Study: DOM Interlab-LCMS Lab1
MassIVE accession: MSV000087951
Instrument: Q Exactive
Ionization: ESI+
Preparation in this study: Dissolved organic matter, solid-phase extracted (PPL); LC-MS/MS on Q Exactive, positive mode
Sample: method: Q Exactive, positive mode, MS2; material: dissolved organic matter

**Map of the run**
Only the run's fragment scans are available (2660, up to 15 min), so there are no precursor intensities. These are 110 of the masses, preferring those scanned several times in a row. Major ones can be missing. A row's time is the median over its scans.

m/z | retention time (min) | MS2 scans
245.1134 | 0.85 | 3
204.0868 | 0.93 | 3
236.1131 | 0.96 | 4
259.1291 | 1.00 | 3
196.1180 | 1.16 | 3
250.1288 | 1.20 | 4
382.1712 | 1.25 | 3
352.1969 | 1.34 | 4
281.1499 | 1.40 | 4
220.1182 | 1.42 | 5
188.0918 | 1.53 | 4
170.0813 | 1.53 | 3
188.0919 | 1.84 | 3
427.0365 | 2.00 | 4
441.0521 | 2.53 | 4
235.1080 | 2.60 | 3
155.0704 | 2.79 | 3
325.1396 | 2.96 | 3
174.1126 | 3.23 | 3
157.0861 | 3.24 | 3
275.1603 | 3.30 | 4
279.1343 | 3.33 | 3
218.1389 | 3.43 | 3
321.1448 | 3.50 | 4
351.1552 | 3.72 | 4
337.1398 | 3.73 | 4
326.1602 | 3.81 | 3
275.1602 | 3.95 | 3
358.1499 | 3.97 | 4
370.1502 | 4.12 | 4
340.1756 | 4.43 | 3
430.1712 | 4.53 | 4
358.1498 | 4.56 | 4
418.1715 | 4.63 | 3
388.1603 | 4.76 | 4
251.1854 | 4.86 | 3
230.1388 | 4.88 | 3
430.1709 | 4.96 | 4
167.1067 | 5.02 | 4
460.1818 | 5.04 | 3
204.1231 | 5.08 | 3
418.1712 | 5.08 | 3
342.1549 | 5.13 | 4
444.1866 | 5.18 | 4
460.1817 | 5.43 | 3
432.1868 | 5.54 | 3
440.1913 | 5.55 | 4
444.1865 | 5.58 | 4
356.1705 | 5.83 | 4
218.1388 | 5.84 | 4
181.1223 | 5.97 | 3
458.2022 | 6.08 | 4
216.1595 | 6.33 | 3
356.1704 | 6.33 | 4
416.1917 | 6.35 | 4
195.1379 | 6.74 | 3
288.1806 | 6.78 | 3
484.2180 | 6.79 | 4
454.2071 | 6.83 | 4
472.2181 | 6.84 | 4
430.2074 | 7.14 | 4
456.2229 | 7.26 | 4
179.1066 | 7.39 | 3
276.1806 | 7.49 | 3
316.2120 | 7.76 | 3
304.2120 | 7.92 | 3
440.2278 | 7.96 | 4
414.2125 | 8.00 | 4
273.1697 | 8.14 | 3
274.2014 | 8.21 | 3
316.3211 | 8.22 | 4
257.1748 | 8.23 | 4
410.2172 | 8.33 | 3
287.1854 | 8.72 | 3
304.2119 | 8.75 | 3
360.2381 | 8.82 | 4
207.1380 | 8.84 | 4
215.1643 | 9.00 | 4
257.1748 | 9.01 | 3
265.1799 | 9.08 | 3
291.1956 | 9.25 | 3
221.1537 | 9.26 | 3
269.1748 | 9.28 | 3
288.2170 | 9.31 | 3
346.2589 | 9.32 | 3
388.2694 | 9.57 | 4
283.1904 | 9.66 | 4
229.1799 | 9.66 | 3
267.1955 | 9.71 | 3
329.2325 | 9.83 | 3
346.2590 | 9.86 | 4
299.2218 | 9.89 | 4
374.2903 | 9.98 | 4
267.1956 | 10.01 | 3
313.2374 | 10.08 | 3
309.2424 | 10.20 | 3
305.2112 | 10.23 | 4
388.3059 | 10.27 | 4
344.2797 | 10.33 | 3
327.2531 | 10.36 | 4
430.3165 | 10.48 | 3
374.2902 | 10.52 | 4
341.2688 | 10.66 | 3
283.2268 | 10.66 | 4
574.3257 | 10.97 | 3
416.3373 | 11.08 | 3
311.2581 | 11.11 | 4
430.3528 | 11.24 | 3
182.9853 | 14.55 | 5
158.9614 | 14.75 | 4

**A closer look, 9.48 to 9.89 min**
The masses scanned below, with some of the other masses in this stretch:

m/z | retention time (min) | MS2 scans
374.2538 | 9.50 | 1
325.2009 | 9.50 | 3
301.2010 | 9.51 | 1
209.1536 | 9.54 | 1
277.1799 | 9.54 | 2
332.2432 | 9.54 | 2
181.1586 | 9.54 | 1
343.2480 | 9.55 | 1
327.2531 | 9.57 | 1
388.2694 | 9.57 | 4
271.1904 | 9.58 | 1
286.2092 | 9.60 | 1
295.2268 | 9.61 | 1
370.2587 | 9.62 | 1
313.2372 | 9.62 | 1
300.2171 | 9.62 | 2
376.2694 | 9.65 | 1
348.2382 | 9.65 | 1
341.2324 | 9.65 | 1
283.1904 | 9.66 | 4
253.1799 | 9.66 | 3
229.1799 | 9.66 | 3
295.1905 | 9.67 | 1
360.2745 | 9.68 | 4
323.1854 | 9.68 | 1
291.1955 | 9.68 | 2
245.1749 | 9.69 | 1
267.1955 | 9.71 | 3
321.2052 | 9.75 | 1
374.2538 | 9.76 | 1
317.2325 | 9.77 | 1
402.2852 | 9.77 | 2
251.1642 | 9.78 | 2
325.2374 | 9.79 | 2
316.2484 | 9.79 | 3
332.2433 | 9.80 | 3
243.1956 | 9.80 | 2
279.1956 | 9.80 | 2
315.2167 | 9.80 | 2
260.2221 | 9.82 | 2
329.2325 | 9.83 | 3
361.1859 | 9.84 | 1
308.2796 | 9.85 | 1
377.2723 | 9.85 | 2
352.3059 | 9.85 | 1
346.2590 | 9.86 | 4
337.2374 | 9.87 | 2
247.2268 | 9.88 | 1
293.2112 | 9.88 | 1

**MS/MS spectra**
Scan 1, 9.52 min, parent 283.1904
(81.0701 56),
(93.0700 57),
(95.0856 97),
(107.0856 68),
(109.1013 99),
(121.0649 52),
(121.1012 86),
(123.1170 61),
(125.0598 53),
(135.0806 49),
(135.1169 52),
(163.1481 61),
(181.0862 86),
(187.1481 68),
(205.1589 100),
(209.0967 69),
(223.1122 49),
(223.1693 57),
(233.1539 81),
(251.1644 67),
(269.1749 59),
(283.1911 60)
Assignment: Ion C16H27O4+, likely [M+H]+ of C16H26O4; structure open. Estimated probability 0.80.
Peaks: 81.0701 C6H9+ | 93.0700 C7H9+ | 95.0856 C7H11+ | 107.0856 C8H11+ | 109.1013 C8H13+ | 121.0649 C8H9O+ | 121.1012 C9H13+ | 123.1170 C9H15+ | 125.0598 C7H9O2+ | 135.0806 C9H11O+ | 135.1169 C10H15+ | 163.1481 C12H19+ | 181.0862 C10H13O3+ | 187.1481 C14H19+ | 205.1589 C14H21O+ | 223.1693 C14H23O2+ | 233.1539 C15H21O2+ | 251.1644 C15H23O3+ | 269.1749 C15H25O4+ | 283.1911 C16H27O4+ precursor

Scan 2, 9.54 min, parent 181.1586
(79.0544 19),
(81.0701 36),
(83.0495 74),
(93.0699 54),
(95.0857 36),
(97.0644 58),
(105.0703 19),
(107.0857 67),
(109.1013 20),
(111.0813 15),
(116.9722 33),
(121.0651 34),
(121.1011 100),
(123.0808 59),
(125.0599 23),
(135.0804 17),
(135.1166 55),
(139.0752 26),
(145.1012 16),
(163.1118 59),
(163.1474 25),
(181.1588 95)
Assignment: Composition C12H21O+; not identified further. Estimated probability 1.00.
Peaks: 79.0544 C6H7+ | 81.0701 C6H9+ | 83.0495 C5H7O+ | 93.0699 C7H9+ | 95.0857 C7H11+ | 97.0644 C6H9O+ | 107.0857 C8H11+ | 109.1013 C8H13+ | 111.0813 C7H11O+ | 121.1011 C9H13+ | 123.0808 C8H11O+ | 135.1166 C10H15+ | 163.1474 C12H19+ | 181.1588 C12H21O+ precursor

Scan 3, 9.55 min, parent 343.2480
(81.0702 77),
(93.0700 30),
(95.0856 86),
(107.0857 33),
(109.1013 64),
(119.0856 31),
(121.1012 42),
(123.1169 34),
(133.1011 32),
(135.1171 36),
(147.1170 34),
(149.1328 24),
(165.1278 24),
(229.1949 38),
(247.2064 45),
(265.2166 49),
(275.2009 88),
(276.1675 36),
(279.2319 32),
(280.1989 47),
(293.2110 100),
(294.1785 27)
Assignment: Ion C19H35O5+, likely [M+H]+ of C19H34O5; structure open. Estimated probability 0.97.
Peaks: 81.0702 C6H9+ | 93.0700 C7H9+ | 95.0856 C7H11+ | 107.0857 C8H11+ | 109.1013 C8H13+ | 119.0856 C9H11+ | 121.1012 C9H13+ | 123.1169 C9H15+ | 133.1011 C10H13+ | 135.1171 C10H15+ | 147.1170 C11H15+ | 149.1328 C11H17+ | 165.1278 C11H17O+ | 229.1949 C17H25+ | 247.2064 C17H27O+ | 265.2166 C17H29O2+ | 275.2009 C18H27O2+ | 279.2319 C18H31O2+ | 293.2110 C18H29O3+

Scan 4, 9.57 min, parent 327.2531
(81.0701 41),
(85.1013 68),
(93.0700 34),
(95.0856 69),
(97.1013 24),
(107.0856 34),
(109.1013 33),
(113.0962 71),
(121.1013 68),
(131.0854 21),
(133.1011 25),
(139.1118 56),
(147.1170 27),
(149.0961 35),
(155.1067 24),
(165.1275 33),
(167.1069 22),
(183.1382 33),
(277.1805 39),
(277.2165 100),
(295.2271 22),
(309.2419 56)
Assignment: Ion C19H35O4+, likely [M+H]+ of C19H34O4; structure open. Estimated probability 0.94. Class: Fatty Acyls.
Peaks: 81.0701 C6H9+ | 85.1013 C6H13+ | 93.0700 C7H9+ | 95.0856 C7H11+ | 97.1013 C7H13+ | 107.0856 C8H11+ | 109.1013 C8H13+ | 113.0962 C7H13O+ | 121.1013 C9H13+ | 131.0854 C10H11+ | 133.1011 C10H13+ | 139.1118 C9H15O+ | 147.1170 C11H15+ | 149.0961 C10H13O+ | 155.1067 C9H15O2+ | 165.1275 C11H17O+ | 167.1069 C10H15O2+ | 183.1382 C11H19O2+ | 277.2165 C18H29O2+ | 295.2271 C18H31O3+ | 309.2419 C19H33O3+

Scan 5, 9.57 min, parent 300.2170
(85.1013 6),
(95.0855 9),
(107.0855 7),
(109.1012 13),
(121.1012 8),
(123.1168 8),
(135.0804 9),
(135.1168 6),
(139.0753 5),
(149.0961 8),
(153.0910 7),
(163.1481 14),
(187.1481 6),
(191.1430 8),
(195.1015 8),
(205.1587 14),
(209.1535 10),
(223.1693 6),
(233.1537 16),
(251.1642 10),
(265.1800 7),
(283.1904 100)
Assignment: Comes out with scan 1, and together they fit one molecule, C16H26O4, as [M+H]+ there and [M+NH4]+ here. So this ion is probably C16H30NO4+.
Peaks: 85.1013 C6H13+ | 95.0855 C7H11+ | 107.0855 C8H11+ | 109.1012 C8H13+ | 121.1012 C9H13+ | 123.1168 C9H15+ | 135.0804 C9H11O+ | 135.1168 C10H15+ | 139.0753 C8H11O2+ | 149.0961 C10H13O+ | 153.0910 C9H13O2+ | 163.1481 C12H19+ | 187.1481 C14H19+ | 191.1430 C13H19O+ | 205.1587 C14H21O+ | 209.1535 C13H21O2+ | 223.1693 C14H23O2+ | 233.1537 C15H21O2+ | 251.1642 C15H23O3+ | 265.1800 C16H25O3+ | 283.1904 C16H27O4+

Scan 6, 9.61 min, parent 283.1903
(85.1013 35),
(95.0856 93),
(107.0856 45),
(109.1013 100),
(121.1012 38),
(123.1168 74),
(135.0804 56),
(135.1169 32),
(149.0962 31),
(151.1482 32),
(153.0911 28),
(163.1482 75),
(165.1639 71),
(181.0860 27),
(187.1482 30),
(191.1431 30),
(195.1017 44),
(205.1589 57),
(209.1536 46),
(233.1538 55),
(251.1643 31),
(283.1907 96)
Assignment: Composition C16H27O4+; not identified further. Estimated probability 1.00.
Peaks: 85.1013 C6H13+ | 95.0856 C7H11+ | 107.0856 C8H11+ | 109.1013 C8H13+ | 121.1012 C9H13+ | 123.1168 C9H15+ | 135.0804 C9H11O+ | 135.1169 C10H15+ | 149.0962 C10H13O+ | 151.1482 C11H19+ | 153.0911 C9H13O2+ | 163.1482 C12H19+ | 165.1639 C12H21+ | 181.0860 C10H13O3+ | 187.1482 C14H19+ | 191.1431 C13H19O+ | 195.1017 C11H15O3+ | 205.1589 C14H21O+ | 209.1536 C13H21O2+ | 233.1538 C15H21O2+ | 251.1643 C15H23O3+ | 283.1907 C16H27O4+ precursor

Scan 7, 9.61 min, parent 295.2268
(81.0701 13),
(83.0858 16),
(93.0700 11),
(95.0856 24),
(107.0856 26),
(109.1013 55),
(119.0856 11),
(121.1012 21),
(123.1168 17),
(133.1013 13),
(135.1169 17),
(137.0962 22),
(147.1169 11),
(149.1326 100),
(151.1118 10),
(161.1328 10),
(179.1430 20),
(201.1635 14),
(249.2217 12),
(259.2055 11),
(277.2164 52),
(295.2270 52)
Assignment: Composition C18H31O3+; not identified further. Estimated probability 1.00.
Peaks: 81.0701 C6H9+ | 83.0858 C6H11+ | 93.0700 C7H9+ | 95.0856 C7H11+ | 107.0856 C8H11+ | 109.1013 C8H13+ | 119.0856 C9H11+ | 121.1012 C9H13+ | 123.1168 C9H15+ | 133.1013 C10H13+ | 135.1169 C10H15+ | 137.0962 C9H13O+ | 147.1169 C11H15+ | 149.1326 C11H17+ | 151.1118 C10H15O+ | 161.1328 C12H17+ | 179.1430 C12H19O+ | 201.1635 C15H21+ | 249.2217 C17H29O+ | 259.2055 C18H27O+ | 277.2164 C18H29O2+ | 295.2270 C18H31O3+ precursor

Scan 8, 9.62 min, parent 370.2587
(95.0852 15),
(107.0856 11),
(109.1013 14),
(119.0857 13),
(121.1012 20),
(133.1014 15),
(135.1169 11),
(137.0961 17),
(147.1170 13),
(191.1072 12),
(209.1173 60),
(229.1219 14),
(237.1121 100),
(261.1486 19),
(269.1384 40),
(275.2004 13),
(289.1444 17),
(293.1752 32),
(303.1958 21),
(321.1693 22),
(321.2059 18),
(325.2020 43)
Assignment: Tentative composition C20H36NO5+. Estimated probability 0.89.
Peaks: 95.0852 C7H11+ | 107.0856 C8H11+ | 109.1013 C8H13+ | 119.0857 C9H11+ | 121.1012 C9H13+ | 133.1014 C10H13+ | 135.1169 C10H15+ | 137.0961 C9H13O+ | 147.1170 C11H15+ | 191.1072 C12H15O2+ | 209.1173 C12H17O3+ | 269.1384 C14H21O5+ | 275.2004 C18H27O2+ | 293.1752 C17H25O4+ | 303.1958 C19H27O3+ | 321.2059 C19H29O4+ | 325.2020 C18H29O5+

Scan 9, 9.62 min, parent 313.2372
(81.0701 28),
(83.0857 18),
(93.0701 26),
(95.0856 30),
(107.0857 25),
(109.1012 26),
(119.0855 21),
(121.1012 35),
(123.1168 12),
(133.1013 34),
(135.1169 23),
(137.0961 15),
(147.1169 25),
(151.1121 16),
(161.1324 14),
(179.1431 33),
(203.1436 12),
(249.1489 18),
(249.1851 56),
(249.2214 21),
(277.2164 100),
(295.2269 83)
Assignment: Ion C18H33O4+, likely [M+H]+ of C18H32O4; structure open. Estimated probability 0.84.
Peaks: 81.0701 C6H9+ | 83.0857 C6H11+ | 93.0701 C7H9+ | 95.0856 C7H11+ | 107.0857 C8H11+ | 109.1012 C8H13+ | 119.0855 C9H11+ | 121.1012 C9H13+ | 123.1168 C9H15+ | 133.1013 C10H13+ | 135.1169 C10H15+ | 137.0961 C9H13O+ | 147.1169 C11H15+ | 151.1121 C10H15O+ | 161.1324 C12H17+ | 179.1431 C12H19O+ | 249.1851 C16H25O2+ | 249.2214 C17H29O+ | 277.2164 C18H29O2+ | 295.2269 C18H31O3+

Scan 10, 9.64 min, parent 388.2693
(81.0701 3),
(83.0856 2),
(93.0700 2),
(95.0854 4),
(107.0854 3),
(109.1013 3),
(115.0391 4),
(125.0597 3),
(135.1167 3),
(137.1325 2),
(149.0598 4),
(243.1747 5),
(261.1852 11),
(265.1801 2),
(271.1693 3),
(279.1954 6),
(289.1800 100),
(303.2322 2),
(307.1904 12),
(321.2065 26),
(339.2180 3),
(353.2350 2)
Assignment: Ion C20H38NO6+, likely [M+NH4]+ of C20H34O6; structure open. Estimated probability 0.95.
Peaks: 95.0854 C7H11+ | 149.0598 C9H9O2+ | 243.1747 C17H23O+ | 261.1852 C17H25O2+ | 279.1954 C17H27O3+ | 289.1800 C18H25O3+ | 307.1904 C18H27O4+ | 321.2065 C19H29O4+

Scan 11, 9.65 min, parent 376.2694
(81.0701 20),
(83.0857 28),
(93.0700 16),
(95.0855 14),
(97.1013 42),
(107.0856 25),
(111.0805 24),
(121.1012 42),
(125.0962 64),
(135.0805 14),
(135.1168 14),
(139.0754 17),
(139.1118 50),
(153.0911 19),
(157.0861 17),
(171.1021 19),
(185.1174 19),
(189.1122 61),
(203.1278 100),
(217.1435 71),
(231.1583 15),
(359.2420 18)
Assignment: Ion C19H38NO6+, likely [M+NH4]+ of C19H34O6; structure open. Estimated probability 0.86.
Peaks: 81.0701 C6H9+ | 83.0857 C6H11+ | 93.0700 C7H9+ | 95.0855 C7H11+ | 97.1013 C7H13+ | 107.0856 C8H11+ | 111.0805 C7H11O+ | 121.1012 C9H13+ | 125.0962 C8H13O+ | 135.0805 C9H11O+ | 135.1168 C10H15+ | 139.0754 C8H11O2+ | 139.1118 C9H15O+ | 153.0911 C9H13O2+ | 157.0861 C8H13O3+ | 171.1021 C9H15O3+ | 185.1174 C10H17O3+ | 189.1122 C9H17O4+ | 203.1278 C10H19O4+ | 217.1435 C11H21O4+

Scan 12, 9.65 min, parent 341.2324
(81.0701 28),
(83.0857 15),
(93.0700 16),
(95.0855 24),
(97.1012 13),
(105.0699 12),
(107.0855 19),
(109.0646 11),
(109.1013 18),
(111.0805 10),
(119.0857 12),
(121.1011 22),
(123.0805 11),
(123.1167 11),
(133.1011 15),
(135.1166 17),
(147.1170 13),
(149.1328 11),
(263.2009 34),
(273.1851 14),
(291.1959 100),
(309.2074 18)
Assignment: Appears at about the same time as scan 11, and the two masses fit one molecule, C19H34O6, as [M+NH4]+ there and [M+H-H2O]+ here. That would make the ion C19H33O5+.
Peaks: 81.0701 C6H9+ | 83.0857 C6H11+ | 93.0700 C7H9+ | 95.0855 C7H11+ | 105.0699 C8H9+ | 107.0855 C8H11+ | 109.0646 C7H9O+ | 109.1013 C8H13+ | 111.0805 C7H11O+ | 119.0857 C9H11+ | 121.1011 C9H13+ | 123.0805 C8H11O+ | 123.1167 C9H15+ | 133.1011 C10H13+ | 135.1166 C10H15+ | 147.1170 C11H15+ | 149.1328 C11H17+ | 263.2009 C17H27O2+ | 273.1851 C18H25O2+ | 291.1959 C18H27O3+

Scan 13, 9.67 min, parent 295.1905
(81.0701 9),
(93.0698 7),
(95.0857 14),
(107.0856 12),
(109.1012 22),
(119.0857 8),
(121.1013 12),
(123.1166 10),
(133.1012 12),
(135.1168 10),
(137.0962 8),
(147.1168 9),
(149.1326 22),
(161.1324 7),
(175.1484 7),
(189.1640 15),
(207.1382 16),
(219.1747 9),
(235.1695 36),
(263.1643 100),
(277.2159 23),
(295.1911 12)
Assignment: Ion C17H27O4+, likely [M+H]+ of C17H26O4; structure open. Estimated probability 0.90.
Peaks: 81.0701 C6H9+ | 93.0698 C7H9+ | 95.0857 C7H11+ | 107.0856 C8H11+ | 109.1012 C8H13+ | 119.0857 C9H11+ | 121.1013 C9H13+ | 123.1166 C9H15+ | 133.1012 C10H13+ | 135.1168 C10H15+ | 137.0962 C9H13O+ | 147.1168 C11H15+ | 149.1326 C11H17+ | 161.1324 C12H17+ | 175.1484 C13H19+ | 189.1640 C14H21+ | 207.1382 C13H19O2+ | 219.1747 C15H23O+ | 235.1695 C15H23O2+ | 263.1643 C16H23O3+ | 295.1911 C17H27O4+ precursor

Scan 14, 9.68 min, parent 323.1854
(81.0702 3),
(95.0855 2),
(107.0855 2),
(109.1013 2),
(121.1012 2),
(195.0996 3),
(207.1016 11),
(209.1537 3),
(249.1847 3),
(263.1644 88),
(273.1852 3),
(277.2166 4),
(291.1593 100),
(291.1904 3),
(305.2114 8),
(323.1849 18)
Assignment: Composition C18H27O5+; not identified further. Estimated probability 1.00.
Peaks: 207.1016 C12H15O3+ | 263.1644 C16H23O3+ | 291.1593 C17H23O4+ | 323.1849 C18H27O5+ precursor

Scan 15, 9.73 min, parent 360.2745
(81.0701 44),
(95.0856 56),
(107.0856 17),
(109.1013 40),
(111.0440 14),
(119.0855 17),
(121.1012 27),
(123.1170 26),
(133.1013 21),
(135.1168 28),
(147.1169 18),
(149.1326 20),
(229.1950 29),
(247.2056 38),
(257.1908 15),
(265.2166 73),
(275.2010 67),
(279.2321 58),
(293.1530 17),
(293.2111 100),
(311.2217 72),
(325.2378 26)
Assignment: Ion C19H38NO5+, likely [M+NH4]+ of C19H34O5; structure open. Estimated probability 0.96.
Peaks: 81.0701 C6H9+ | 95.0856 C7H11+ | 107.0856 C8H11+ | 109.1013 C8H13+ | 111.0440 C6H7O2+ | 119.0855 C9H11+ | 121.1012 C9H13+ | 123.1170 C9H15+ | 133.1013 C10H13+ | 135.1168 C10H15+ | 147.1169 C11H15+ | 149.1326 C11H17+ | 229.1950 C17H25+ | 247.2056 C17H27O+ | 257.1908 C18H25O+ | 265.2166 C17H29O2+ | 275.2010 C18H27O2+ | 279.2321 C18H31O2+ | 293.2111 C18H29O3+ | 311.2217 C18H31O4+ | 325.2378 C19H33O4+

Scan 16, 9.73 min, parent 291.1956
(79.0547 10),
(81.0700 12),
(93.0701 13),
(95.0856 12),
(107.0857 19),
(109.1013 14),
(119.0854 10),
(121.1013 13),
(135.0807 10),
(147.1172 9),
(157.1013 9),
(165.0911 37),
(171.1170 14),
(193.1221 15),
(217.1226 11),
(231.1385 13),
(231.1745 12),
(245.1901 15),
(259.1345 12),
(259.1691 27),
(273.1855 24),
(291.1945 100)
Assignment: Composition C18H27O3+; not identified further. Estimated probability 0.99.
Peaks: 79.0547 C6H7+ | 81.0700 C6H9+ | 93.0701 C7H9+ | 95.0856 C7H11+ | 107.0857 C8H11+ | 109.1013 C8H13+ | 119.0854 C9H11+ | 121.1013 C9H13+ | 135.0807 C9H11O+ | 147.1172 C11H15+ | 157.1013 C12H13+ | 165.0911 C10H13O2+ | 171.1170 C13H15+ | 193.1221 C12H17O2+ | 217.1226 C14H17O2+ | 231.1385 C15H19O2+ | 231.1745 C16H23O+ | 245.1901 C17H25O+ | 259.1691 C17H23O2+ | 273.1855 C18H25O2+ | 291.1945 C18H27O3+ precursor

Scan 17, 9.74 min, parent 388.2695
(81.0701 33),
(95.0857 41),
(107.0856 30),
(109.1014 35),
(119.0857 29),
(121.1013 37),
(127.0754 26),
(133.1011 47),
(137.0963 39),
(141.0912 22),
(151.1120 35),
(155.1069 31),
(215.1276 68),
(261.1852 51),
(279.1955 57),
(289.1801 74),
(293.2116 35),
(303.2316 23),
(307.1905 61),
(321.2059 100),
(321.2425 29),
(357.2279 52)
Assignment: Ion C20H38NO6+, likely [M+NH4]+ of C20H34O6; structure open. Estimated probability 0.91.
Peaks: 81.0701 C6H9+ | 95.0857 C7H11+ | 107.0856 C8H11+ | 109.1014 C8H13+ | 119.0857 C9H11+ | 121.1013 C9H13+ | 127.0754 C7H11O2+ | 133.1011 C10H13+ | 137.0963 C9H13O+ | 141.0912 C8H13O2+ | 151.1120 C10H15O+ | 155.1069 C9H15O2+ | 215.1276 C11H19O4+ | 261.1852 C17H25O2+ | 279.1955 C17H27O3+ | 289.1801 C18H25O3+ | 293.2116 C18H29O3+ | 307.1905 C18H27O4+ | 321.2059 C19H29O4+ | 357.2279 C19H33O6+

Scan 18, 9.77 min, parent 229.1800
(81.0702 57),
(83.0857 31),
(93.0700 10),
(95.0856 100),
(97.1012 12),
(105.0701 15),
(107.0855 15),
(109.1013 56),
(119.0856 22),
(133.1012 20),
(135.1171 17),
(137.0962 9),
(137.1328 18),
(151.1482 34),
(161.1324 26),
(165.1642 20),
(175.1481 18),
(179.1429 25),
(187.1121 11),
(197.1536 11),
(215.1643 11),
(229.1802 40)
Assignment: Composition C13H25O3+; not identified further. Estimated probability 1.00.
Peaks: 81.0702 C6H9+ | 83.0857 C6H11+ | 93.0700 C7H9+ | 95.0856 C7H11+ | 97.1012 C7H13+ | 105.0701 C8H9+ | 107.0855 C8H11+ | 109.1013 C8H13+ | 119.0856 C9H11+ | 133.1012 C10H13+ | 135.1171 C10H15+ | 137.1328 C10H17+ | 151.1482 C11H19+ | 161.1324 C12H17+ | 165.1642 C12H21+ | 175.1481 C13H19+ | 179.1429 C12H19O+ | 197.1536 C12H21O2+ | 215.1643 C12H23O3+ | 229.1802 C13H25O3+ precursor

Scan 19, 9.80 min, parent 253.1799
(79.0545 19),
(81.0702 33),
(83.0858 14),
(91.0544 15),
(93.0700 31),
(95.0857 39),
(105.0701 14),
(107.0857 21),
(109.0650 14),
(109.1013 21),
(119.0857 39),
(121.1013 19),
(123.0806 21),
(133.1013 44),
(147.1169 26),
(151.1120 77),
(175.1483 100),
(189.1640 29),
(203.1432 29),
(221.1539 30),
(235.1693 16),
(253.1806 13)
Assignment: Composition C15H25O3+; not identified further. Estimated probability 1.00.
Peaks: 79.0545 C6H7+ | 81.0702 C6H9+ | 83.0858 C6H11+ | 91.0544 C7H7+ | 93.0700 C7H9+ | 95.0857 C7H11+ | 105.0701 C8H9+ | 107.0857 C8H11+ | 109.0650 C7H9O+ | 109.1013 C8H13+ | 119.0857 C9H11+ | 121.1013 C9H13+ | 123.0806 C8H11O+ | 133.1013 C10H13+ | 147.1169 C11H15+ | 151.1120 C10H15O+ | 175.1483 C13H19+ | 189.1640 C14H21+ | 203.1432 C14H19O+ | 221.1539 C14H21O2+ | 235.1693 C15H23O2+ | 253.1806 C15H25O3+ precursor

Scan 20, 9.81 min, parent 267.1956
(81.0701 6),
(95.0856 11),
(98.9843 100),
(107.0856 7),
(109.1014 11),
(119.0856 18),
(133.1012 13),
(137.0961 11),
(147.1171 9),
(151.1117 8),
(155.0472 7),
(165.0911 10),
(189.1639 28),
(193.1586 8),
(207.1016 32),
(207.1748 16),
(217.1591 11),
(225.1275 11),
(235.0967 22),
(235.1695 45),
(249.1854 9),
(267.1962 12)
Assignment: Composition C16H27O3+; not identified further. Possibly formed in the source. Estimated probability 1.00.
Peaks: 81.0701 C6H9+ | 95.0856 C7H11+ | 107.0856 C8H11+ | 109.1014 C8H13+ | 119.0856 C9H11+ | 133.1012 C10H13+ | 137.0961 C9H13O+ | 147.1171 C11H15+ | 151.1117 C10H15O+ | 165.0911 C10H13O2+ | 189.1639 C14H21+ | 193.1586 C13H21O+ | 207.1748 C14H23O+ | 217.1591 C15H21O+ | 235.1695 C15H23O2+ | 249.1854 C16H25O2+ | 267.1962 C16H27O3+ precursor

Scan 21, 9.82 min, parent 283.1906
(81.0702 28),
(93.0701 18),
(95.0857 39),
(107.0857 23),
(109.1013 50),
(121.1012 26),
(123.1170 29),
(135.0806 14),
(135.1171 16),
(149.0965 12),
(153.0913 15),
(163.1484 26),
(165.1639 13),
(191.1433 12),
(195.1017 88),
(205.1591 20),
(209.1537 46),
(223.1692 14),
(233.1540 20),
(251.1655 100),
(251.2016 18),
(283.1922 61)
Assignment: Ion C16H27O4+, likely [M+H]+ of C16H26O4; structure open. Estimated probability 0.81.
Peaks: 81.0702 C6H9+ | 93.0701 C7H9+ | 95.0857 C7H11+ | 107.0857 C8H11+ | 109.1013 C8H13+ | 121.1012 C9H13+ | 123.1170 C9H15+ | 135.0806 C9H11O+ | 135.1171 C10H15+ | 149.0965 C10H13O+ | 153.0913 C9H13O2+ | 163.1484 C12H19+ | 165.1639 C12H21+ | 191.1433 C13H19O+ | 195.1017 C11H15O3+ | 205.1591 C14H21O+ | 209.1537 C13H21O2+ | 223.1692 C14H23O2+ | 233.1540 C15H21O2+ | 283.1922 C16H27O4+ precursor

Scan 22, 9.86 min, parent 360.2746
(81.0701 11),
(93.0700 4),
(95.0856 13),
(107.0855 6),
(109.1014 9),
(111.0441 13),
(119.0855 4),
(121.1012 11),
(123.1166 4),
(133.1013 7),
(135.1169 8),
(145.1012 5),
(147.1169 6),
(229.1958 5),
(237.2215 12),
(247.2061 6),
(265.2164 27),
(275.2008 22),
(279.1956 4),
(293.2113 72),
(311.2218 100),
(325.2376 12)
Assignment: Composition C19H38NO5+; not identified further. Estimated probability 1.00.
Peaks: 81.0701 C6H9+ | 93.0700 C7H9+ | 95.0856 C7H11+ | 107.0855 C8H11+ | 109.1014 C8H13+ | 111.0441 C6H7O2+ | 119.0855 C9H11+ | 121.1012 C9H13+ | 123.1166 C9H15+ | 133.1013 C10H13+ | 135.1169 C10H15+ | 145.1012 C11H13+ | 147.1169 C11H15+ | 229.1958 C17H25+ | 237.2215 C16H29O+ | 247.2061 C17H27O+ | 265.2164 C17H29O2+ | 275.2008 C18H27O2+ | 279.1956 C17H27O3+ | 293.2113 C18H29O3+ | 311.2218 C18H31O4+ | 325.2376 C19H33O4+

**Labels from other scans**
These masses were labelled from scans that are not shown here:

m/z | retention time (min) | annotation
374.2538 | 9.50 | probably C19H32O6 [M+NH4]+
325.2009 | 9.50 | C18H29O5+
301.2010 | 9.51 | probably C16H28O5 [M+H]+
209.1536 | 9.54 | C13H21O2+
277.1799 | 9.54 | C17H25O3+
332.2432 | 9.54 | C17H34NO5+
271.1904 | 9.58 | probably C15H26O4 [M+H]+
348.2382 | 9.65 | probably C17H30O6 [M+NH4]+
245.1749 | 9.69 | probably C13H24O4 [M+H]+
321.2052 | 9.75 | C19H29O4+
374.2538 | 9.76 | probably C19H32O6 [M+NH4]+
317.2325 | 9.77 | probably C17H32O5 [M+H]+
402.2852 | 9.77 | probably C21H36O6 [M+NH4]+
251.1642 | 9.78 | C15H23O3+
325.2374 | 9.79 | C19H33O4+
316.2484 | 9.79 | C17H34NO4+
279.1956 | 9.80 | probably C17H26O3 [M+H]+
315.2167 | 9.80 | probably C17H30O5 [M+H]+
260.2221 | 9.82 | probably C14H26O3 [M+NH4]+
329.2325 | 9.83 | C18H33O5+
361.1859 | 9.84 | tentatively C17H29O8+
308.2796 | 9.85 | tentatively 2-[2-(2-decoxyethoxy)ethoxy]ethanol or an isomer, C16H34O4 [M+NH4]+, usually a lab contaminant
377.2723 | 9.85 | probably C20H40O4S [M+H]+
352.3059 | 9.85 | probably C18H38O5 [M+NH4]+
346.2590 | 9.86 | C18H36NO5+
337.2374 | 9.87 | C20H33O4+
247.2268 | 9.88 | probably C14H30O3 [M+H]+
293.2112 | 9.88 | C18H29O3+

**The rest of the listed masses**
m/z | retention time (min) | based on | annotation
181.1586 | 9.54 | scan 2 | C12H21O+
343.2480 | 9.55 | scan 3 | probably C19H34O5 [M+H]+
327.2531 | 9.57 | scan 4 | probably C19H34O4 [M+H]+
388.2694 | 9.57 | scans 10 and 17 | probably C20H34O6 [M+NH4]+
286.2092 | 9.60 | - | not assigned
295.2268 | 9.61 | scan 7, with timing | probably [M+H-H2O]+ of the molecule that gives 313.2372 (C18H32O4)
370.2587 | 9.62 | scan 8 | tentatively C20H36NO5+
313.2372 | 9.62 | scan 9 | probably C18H32O4 [M+H]+
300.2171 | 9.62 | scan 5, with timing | probably [M+NH4]+ of the molecule that gives 283.1904 (C16H26O4)
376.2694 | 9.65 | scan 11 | probably C19H34O6 [M+NH4]+
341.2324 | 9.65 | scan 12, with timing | probably [M+H-H2O]+ of the molecule that gives 376.2694 (C19H34O6)
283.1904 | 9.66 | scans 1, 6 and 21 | probably C16H26O4 [M+H]+
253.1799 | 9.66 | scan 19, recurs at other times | C15H25O3+ (perhaps background, or a peak's tail)
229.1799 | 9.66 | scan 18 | C13H25O3+
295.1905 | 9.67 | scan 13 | probably C17H26O4 [M+H]+
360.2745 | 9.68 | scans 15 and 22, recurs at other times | probably C19H34O5 [M+NH4]+ (perhaps background, or a peak's tail)
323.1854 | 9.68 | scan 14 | C18H27O5+
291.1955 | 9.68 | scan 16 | C18H27O3+
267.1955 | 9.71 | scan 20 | C16H27O3+
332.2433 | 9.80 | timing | probably [M+NH4]+ of the molecule that gives 315.2167 (C17H30O5)
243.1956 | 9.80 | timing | probably [M+H]+ of the molecule that gives 260.2221 (C14H26O3)

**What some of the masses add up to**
- At 9.62 min, 2 masses probably come from one molecule, C18H32O4: 313.2372 [M+H]+ and 295.2268 [M+H-H2O]+.
- At 9.65 min, 2 masses probably come from one molecule, C19H34O6: 376.2694 [M+NH4]+ and 341.2324 [M+H-H2O]+.
- At 9.66 min, 2 masses probably come from one molecule, C16H26O4: 283.1904 [M+H]+ and 300.2171 [M+NH4]+.
- At 9.80 min, 2 masses probably come from one molecule, C17H30O5: 315.2167 [M+H]+ and 332.2433 [M+NH4]+.
- At 9.82 min, 2 masses probably come from one molecule, C14H26O3: 260.2221 [M+NH4]+ and 243.1956 [M+H]+.